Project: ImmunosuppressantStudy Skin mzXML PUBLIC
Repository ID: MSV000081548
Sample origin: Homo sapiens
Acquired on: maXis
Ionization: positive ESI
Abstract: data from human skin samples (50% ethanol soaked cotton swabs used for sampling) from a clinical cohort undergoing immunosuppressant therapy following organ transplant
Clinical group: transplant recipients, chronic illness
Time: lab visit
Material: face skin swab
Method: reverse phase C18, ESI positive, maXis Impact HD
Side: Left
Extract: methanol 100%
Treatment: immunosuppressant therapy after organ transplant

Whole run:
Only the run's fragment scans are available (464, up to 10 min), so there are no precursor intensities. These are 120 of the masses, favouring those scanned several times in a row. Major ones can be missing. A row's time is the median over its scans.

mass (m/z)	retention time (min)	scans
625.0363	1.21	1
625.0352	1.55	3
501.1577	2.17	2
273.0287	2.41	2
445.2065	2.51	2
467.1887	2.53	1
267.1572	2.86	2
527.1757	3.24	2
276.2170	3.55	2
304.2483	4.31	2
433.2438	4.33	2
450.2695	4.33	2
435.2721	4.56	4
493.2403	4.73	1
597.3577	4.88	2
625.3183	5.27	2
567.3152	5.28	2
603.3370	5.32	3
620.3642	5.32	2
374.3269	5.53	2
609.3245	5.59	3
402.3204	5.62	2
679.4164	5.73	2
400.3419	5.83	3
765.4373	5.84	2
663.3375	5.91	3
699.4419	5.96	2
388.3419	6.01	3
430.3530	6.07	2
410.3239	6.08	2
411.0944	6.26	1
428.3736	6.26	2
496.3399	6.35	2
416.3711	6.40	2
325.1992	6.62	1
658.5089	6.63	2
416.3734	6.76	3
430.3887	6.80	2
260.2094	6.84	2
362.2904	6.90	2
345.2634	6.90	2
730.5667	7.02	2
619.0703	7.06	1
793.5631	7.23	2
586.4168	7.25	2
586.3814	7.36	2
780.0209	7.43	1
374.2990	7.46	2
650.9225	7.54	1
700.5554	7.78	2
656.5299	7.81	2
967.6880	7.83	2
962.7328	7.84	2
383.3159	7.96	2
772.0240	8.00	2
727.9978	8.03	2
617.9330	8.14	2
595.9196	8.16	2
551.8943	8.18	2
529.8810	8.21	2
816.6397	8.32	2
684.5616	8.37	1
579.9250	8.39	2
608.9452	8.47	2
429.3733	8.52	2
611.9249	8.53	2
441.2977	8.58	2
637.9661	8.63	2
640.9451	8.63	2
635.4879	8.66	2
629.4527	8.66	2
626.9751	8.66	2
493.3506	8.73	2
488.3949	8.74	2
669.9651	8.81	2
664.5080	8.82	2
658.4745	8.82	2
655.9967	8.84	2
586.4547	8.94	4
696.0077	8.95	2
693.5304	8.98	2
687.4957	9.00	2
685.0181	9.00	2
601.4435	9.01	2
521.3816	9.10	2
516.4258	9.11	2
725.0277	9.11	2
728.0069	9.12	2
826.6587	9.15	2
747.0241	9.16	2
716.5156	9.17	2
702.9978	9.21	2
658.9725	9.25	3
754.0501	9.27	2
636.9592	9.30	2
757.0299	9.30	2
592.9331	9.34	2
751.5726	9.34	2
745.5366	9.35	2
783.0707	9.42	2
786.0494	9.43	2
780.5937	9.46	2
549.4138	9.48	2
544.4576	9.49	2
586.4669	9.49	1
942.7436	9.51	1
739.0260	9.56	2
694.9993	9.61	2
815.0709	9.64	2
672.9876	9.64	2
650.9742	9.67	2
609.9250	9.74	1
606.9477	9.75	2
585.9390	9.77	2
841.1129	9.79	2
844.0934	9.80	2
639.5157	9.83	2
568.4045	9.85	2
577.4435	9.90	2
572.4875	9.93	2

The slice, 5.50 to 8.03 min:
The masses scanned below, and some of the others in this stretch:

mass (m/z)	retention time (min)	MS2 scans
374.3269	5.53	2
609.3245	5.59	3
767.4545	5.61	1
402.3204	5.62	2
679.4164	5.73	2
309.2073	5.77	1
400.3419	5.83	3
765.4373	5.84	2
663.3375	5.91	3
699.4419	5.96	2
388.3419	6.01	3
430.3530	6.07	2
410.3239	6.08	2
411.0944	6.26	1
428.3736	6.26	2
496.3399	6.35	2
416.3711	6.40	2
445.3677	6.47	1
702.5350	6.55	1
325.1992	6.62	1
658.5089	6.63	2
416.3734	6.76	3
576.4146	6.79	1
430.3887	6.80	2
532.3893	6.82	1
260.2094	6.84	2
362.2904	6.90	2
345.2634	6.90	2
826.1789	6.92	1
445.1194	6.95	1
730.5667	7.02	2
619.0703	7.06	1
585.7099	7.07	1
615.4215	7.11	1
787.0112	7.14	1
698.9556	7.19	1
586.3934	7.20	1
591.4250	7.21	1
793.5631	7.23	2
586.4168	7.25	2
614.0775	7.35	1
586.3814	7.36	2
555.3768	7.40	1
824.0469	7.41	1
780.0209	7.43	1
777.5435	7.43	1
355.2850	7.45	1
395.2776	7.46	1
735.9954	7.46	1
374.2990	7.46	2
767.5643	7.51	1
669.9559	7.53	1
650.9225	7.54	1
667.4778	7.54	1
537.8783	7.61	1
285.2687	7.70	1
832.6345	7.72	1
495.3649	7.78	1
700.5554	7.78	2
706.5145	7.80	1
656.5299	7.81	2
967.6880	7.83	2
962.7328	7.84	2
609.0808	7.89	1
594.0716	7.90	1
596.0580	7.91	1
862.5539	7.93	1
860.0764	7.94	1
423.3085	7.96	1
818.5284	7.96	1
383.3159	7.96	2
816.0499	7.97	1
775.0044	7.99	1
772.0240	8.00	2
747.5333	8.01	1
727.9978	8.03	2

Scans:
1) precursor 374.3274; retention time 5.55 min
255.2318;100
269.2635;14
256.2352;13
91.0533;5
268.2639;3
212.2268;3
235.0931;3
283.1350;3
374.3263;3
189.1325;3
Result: Ion formula probably C21H44NO4+. This scan alone may not settle the call.
Fragment ions:
  91.0533 C7H7+
  255.2318 C16H31O2+
  374.3263 C21H44NO4+ precursor

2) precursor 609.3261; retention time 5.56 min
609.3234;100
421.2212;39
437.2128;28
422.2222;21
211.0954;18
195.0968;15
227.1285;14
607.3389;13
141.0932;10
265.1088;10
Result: Ion formula probably C30H50NaO11+. This ion alone may not settle the call.

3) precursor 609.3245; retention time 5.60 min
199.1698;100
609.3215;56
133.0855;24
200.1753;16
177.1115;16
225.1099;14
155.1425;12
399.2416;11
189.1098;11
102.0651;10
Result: Ion formula probably C30H50NaO11+. This ion alone may not settle the call.
Fragment ions:
  155.1425 C10H19O+
  177.1115 C8H17O4+
  199.1698 C12H23O2+
  225.1099 C10H18NaO4+
  609.3215 C30H50NaO11+ precursor

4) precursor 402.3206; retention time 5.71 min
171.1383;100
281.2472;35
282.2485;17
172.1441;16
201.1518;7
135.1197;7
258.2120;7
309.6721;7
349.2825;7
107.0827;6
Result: Ion formula probably C22H44NO5+.
Fragment ions:
  171.1383 C10H19O2+
  281.2472 C18H33O2+

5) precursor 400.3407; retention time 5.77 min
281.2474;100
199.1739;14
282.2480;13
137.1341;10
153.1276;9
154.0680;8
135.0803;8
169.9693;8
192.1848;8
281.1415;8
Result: Ion formula probably C23H46NO4+.
Fragment ions:
  135.0803 C9H11O+
  153.1276 C10H17O+
  281.2474 C18H33O2+

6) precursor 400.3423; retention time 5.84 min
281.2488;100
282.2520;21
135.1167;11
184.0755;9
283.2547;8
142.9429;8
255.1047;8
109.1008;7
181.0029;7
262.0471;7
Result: Ion formula C23H46NO4+; adduct and structure open.
Fragment ions:
  109.1008 C8H13+
  135.1167 C10H15+
  281.2488 C18H33O2+

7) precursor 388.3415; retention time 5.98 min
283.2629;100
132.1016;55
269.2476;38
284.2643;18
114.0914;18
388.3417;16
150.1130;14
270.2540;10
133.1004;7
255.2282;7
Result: Tentatively 2-[bis(2-hydroxyethyl)amino]ethyl hexadecanoate, CCCCCCCCCCCCCCCC(=O)OCCN(CCO)CCO or a related isomer (C22H45NO4, [M+H]+).
Fragment ions:
  114.0914 C6H12NO+
  132.1016 C6H14NO2+
  150.1130 C6H16NO3+
  269.2476 C17H33O2+
  283.2629 C18H35O2+
  388.3417 C22H46NO4+ precursor

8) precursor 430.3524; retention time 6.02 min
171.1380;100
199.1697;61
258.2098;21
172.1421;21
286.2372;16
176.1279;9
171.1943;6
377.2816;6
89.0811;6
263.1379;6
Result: Ranked ion formulas (unconfirmed): C24H48NO5+, score 0.50. Assuming C24H48NO5+: peaks explained: 286.2372 C16H32NO3+, 199.1697 C12H23O2+, 176.1279 C8H18NO3+, 171.1380 C10H19O2+.

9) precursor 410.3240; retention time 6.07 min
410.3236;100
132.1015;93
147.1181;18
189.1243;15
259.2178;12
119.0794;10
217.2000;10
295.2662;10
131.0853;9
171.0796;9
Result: Appears at about the same time as scan 7, and together they fit one molecule, C22H45NO4, as [M+H]+ there and [M+Na]+ here. That would make the ion C22H45NNaO4+.
Fragment ions:
  131.0853 C10H11+
  132.1015 C6H14NO2+
  410.3236 C22H45NNaO4+ precursor

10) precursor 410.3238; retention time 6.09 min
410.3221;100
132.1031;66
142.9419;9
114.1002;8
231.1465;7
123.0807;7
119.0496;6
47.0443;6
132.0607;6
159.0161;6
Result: Elutes with scan 7, and together they fit one molecule, C22H45NO4, as [M+H]+ there and [M+Na]+ here. The ion is then C22H45NNaO4+.

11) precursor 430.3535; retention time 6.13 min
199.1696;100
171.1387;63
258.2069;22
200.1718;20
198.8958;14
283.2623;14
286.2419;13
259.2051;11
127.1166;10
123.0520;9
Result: Ranked ion formulas (unconfirmed): C24H48NO5+, score 0.58. Assuming C24H48NO5+: peaks explained: 283.2623 C18H35O2+, 258.2069 C14H28NO3+, 199.1696 C12H23O2+, 171.1387 C10H19O2+.

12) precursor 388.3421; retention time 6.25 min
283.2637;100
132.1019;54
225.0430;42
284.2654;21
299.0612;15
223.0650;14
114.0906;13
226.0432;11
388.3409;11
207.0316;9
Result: Ion formula probably C22H46NO4+. This scan alone may not settle the call.
Fragment ions:
  114.0906 C6H12NO+
  132.1019 C6H14NO2+
  283.2637 C18H35O2+
  388.3409 C22H46NO4+ precursor
Ranked candidates for C22H45NO4 [M+H]+:
  2-[2-(2-aminoethoxy)ethoxy]ethyl hexadecanoate, CCCCCCCCCCCCCCCC(=O)OCCOCCOCCN 7%
  2-[bis(2-hydroxyethyl)amino]ethyl hexadecanoate, CCCCCCCCCCCCCCCC(=O)OCCN(CCO)CCO 7%
  something else 86%

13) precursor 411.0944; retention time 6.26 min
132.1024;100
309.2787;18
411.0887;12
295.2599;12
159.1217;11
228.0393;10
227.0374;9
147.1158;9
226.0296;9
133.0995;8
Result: Small ions: 132.1024 C6H14NO2+.

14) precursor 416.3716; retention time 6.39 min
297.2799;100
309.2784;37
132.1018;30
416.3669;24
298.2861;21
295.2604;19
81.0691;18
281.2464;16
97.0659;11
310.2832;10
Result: Ion formula probably C24H50NO4+. This scan alone may not settle the call.
Fragment ions:
  81.0691 C6H9+
  97.0659 C6H9O+
  132.1018 C6H14NO2+
  297.2799 C19H37O2+

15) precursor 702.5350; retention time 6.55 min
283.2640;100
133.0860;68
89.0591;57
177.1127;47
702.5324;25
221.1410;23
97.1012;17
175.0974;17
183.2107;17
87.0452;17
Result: Ion formula C35H76NO12+; adduct and structure open. Class: Organooxygen compounds.
Fragment ions:
  89.0591 C4H9O2+
  97.1012 C7H13+
  175.0974 C8H15O4+
  177.1127 C8H17O4+
  183.2107 C13H27+
  221.1410 C13H19NO2+•
  283.2640 C18H35O2+
  702.5324 C35H76NO12+ precursor

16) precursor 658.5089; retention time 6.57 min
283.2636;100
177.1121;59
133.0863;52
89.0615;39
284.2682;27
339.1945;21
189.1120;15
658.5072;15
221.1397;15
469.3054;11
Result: Likely formula C33H68O11 ([M+NH4]+, ion C33H72NO11+). Class: Organooxygen compounds.
Fragment ions:
  177.1121 C8H17O4+
  189.1120 C9H17O4+
  221.1397 C10H21O5+
  283.2636 C18H35O2+
  658.5072 C33H72NO11+ precursor
Ranked candidates for C33H68O11 [M+NH4]+:
  C13-Alcohol-10-ethoxylate, CCCCCCCCCCCCCOCCOCCOCCOCCOCCOCCOCCOCCOCCOCCO 36%
  CC(C)CCCCCCCCCCOCCOCCOCCOCCOCCOCCOCCOCCOCCOCCO 5%
  CCCCCCCCCCCC(C)OCCOCCOCCOCCOCCOCCOCCOCCOCCOCCO 4%
  something else 55%

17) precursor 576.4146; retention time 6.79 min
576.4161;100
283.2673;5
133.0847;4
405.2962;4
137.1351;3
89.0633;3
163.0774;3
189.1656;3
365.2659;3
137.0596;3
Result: Ion formula probably C30H58NO9+. The call may need more than this one scan.

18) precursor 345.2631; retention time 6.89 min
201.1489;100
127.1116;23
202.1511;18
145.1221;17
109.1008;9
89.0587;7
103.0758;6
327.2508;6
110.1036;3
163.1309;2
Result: Ion formula probably C19H37O5+.
Fragment ions:
  103.0758 C5H11O2+
  109.1008 C8H13+
  127.1116 C8H15O+
  145.1221 C8H17O2+
  201.1489 C11H21O3+

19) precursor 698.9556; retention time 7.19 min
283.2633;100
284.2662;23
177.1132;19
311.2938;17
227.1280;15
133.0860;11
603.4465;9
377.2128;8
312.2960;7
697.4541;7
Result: Not annotated.

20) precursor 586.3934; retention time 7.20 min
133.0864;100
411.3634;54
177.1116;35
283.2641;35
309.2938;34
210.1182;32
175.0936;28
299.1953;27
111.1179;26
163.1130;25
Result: Small ions: 111.1179 C8H15+.

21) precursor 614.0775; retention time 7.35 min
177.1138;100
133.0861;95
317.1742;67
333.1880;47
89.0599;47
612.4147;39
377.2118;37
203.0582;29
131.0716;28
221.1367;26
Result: Small ions: 89.0599 C4H9O2+. Often a marker: 89.0599 (polyethylene glycol unit); isomers are possible.

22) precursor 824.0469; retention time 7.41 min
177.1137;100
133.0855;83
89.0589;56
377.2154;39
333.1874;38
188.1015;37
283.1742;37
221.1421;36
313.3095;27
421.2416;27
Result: Small ions: 89.0589 C4H9O2+. Often a marker: 89.0589 (polyethylene glycol unit); isomers are possible.

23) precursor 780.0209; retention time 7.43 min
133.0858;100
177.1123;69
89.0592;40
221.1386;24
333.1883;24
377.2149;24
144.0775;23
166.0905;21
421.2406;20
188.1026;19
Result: Small ions: 89.0592 C4H9O2+. Often a marker: 89.0592 (polyethylene glycol unit); isomers are possible.

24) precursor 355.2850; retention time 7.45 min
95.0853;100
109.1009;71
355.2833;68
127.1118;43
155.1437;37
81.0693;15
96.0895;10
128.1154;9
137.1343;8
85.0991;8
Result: Likely formula C21H40O5 ([M+H-H2O]+, ion C21H39O4+).
Fragment ions:
  81.0693 C6H9+
  95.0853 C7H11+
  109.1009 C8H13+
  127.1118 C8H15O+
  155.1437 C10H19O+
  355.2833 C21H39O4+ precursor

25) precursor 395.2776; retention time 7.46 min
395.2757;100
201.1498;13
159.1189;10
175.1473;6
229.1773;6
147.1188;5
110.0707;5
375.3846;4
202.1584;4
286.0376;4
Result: Small ions: 110.0707 C5H8N3+. Often a marker: 110.0707 (histidine immonium); isomers are possible.

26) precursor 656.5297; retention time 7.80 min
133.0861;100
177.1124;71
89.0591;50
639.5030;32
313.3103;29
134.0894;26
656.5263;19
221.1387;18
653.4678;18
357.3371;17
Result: Tentatively CCCCCCCCCCCCCCCCOCCOCCOCCOCCOCCOCCOCCOCCOCCO or a related isomer (C34H70O10, [M+NH4]+).
Fragment ions:
  313.3103 C20H41O2+
  357.3371 C22H45O3+
  639.5030 C34H71O10+ (NH3 lost)
  656.5263 C34H74NO10+ precursor
Ranked candidates for C34H70O10 [M+NH4]+:
  CCCCCCCCCCCCCCCCOCCOCCOCCOCCOCCOCCOCCOCCOCCO 43%
  something else 57%

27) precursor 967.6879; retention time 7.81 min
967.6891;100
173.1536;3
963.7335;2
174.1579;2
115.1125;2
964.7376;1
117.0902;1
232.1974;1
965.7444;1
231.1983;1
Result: Small ions: 115.1125 C7H15O+.

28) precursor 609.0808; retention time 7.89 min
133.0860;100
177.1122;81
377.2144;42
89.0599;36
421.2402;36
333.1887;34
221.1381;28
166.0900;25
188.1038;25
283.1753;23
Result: Small ions: 89.0599 C4H9O2+. Often a marker: 89.0599 (polyethylene glycol unit); isomers are possible.

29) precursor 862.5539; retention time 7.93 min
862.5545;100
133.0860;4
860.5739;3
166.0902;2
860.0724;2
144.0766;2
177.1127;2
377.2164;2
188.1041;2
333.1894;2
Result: Small ions: 144.0766 C5H10N3O2+.

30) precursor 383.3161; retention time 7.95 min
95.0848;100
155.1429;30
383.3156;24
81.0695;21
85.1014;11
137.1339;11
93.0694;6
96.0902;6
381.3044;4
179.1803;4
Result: Ion formula C23H43O4+; adduct and structure open.
Fragment ions:
  81.0695 C6H9+
  85.1014 C6H13+
  93.0694 C7H9+
  95.0848 C7H11+
  155.1429 C10H19O+
  179.1803 C13H23+
  383.3156 C23H43O4+ precursor

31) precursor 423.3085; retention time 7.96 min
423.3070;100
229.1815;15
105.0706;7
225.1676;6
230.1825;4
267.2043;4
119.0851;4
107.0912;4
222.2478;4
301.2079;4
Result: Small ions: 119.0851 C9H11+, 105.0706 C8H9+.

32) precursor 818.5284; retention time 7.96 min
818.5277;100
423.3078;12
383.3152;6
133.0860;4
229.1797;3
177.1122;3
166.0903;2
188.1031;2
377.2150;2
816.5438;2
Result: No confident match or formula.

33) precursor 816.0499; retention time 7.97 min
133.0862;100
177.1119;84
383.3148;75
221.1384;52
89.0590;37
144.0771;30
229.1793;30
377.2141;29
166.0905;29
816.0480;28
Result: Small ions: 89.0590 C4H9O2+. Often a marker: 89.0590 (polyethylene glycol unit); isomers are possible.

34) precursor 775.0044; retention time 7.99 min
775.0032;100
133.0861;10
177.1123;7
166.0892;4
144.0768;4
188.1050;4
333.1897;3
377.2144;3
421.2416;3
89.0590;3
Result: Small ions: 89.0590 C4H9O2+. Often a marker: 89.0590 (polyethylene glycol unit); isomers are possible.

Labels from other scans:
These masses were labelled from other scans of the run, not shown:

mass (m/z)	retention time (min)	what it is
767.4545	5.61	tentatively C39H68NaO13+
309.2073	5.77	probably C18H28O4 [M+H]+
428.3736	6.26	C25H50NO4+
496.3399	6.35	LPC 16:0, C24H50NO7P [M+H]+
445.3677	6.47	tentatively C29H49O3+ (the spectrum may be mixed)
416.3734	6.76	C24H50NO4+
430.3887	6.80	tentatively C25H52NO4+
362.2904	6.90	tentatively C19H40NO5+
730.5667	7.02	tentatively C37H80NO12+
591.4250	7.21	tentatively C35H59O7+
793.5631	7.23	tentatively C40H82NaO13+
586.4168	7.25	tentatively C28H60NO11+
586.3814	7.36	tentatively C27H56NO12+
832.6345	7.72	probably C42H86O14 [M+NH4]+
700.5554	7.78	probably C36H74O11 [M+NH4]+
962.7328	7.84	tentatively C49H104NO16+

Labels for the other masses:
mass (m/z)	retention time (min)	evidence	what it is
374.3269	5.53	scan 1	tentatively C21H44NO4+
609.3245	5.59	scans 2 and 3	tentatively C30H50NaO11+
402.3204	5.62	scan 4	tentatively C22H44NO5+
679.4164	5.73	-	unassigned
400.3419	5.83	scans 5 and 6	tentatively C23H46NO4+
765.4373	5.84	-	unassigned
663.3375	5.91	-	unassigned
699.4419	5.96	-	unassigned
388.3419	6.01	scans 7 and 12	tentatively 2-[bis(2-hydroxyethyl)amino]ethyl hexadecanoate or an isomer, C22H45NO4 [M+H]+, usually a lab contaminant
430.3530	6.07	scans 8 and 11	unassigned
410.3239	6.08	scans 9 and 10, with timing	probably [M+Na]+ of the molecule that gives 388.3419 (C22H45NO4), usually a lab contaminant
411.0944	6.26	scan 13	unassigned
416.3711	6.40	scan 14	tentatively C24H50NO4+
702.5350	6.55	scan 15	C35H76NO12+
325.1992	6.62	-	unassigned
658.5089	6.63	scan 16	probably C33H68O11 [M+NH4]+
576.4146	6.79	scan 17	tentatively C30H58NO9+
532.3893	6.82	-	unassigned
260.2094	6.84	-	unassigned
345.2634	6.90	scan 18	tentatively C19H37O5+
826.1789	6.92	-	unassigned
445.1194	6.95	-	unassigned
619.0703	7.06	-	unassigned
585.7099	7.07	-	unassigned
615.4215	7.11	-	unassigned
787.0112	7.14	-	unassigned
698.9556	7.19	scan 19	unassigned
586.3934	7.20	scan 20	unassigned
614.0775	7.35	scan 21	unassigned
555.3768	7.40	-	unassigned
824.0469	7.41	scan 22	unassigned
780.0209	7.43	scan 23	unassigned
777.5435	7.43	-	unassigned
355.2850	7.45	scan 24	probably C21H40O5 [M+H-H2O]+
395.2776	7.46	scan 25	unassigned
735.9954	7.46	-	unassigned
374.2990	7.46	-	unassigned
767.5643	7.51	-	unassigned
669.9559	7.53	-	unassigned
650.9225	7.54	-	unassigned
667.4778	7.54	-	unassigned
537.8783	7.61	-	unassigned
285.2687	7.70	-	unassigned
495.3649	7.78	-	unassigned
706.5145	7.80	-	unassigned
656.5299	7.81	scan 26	tentatively CCCCCCCCCCCCCCCCOCCOCCOCCOCCOCCOCCOCCOCCOCCO or an isomer, C34H70O10 [M+NH4]+, usually a lab contaminant
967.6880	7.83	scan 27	unassigned
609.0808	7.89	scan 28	unassigned
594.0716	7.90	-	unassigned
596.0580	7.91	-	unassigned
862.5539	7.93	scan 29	unassigned
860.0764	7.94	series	likely an ethoxylated polymer, in a series with steps of C2H4O
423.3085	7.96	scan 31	unassigned
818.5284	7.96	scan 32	unassigned
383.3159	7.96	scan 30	C23H43O4+
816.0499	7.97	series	likely an ethoxylated polymer, in a series with steps of C2H4O
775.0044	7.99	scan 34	unassigned
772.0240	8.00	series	likely an ethoxylated polymer, in a series with steps of C2H4O
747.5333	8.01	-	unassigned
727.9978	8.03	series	likely an ethoxylated polymer, in a series with steps of C2H4O

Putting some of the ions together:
- At 6.01 min, 2 masses probably come from one molecule, tentatively 2-[bis(2-hydroxyethyl)amino]ethyl hexadecanoate or an isomer (C22H45NO4), usually a lab contaminant: 388.3419 [M+H]+ and 410.3239 [M+Na]+.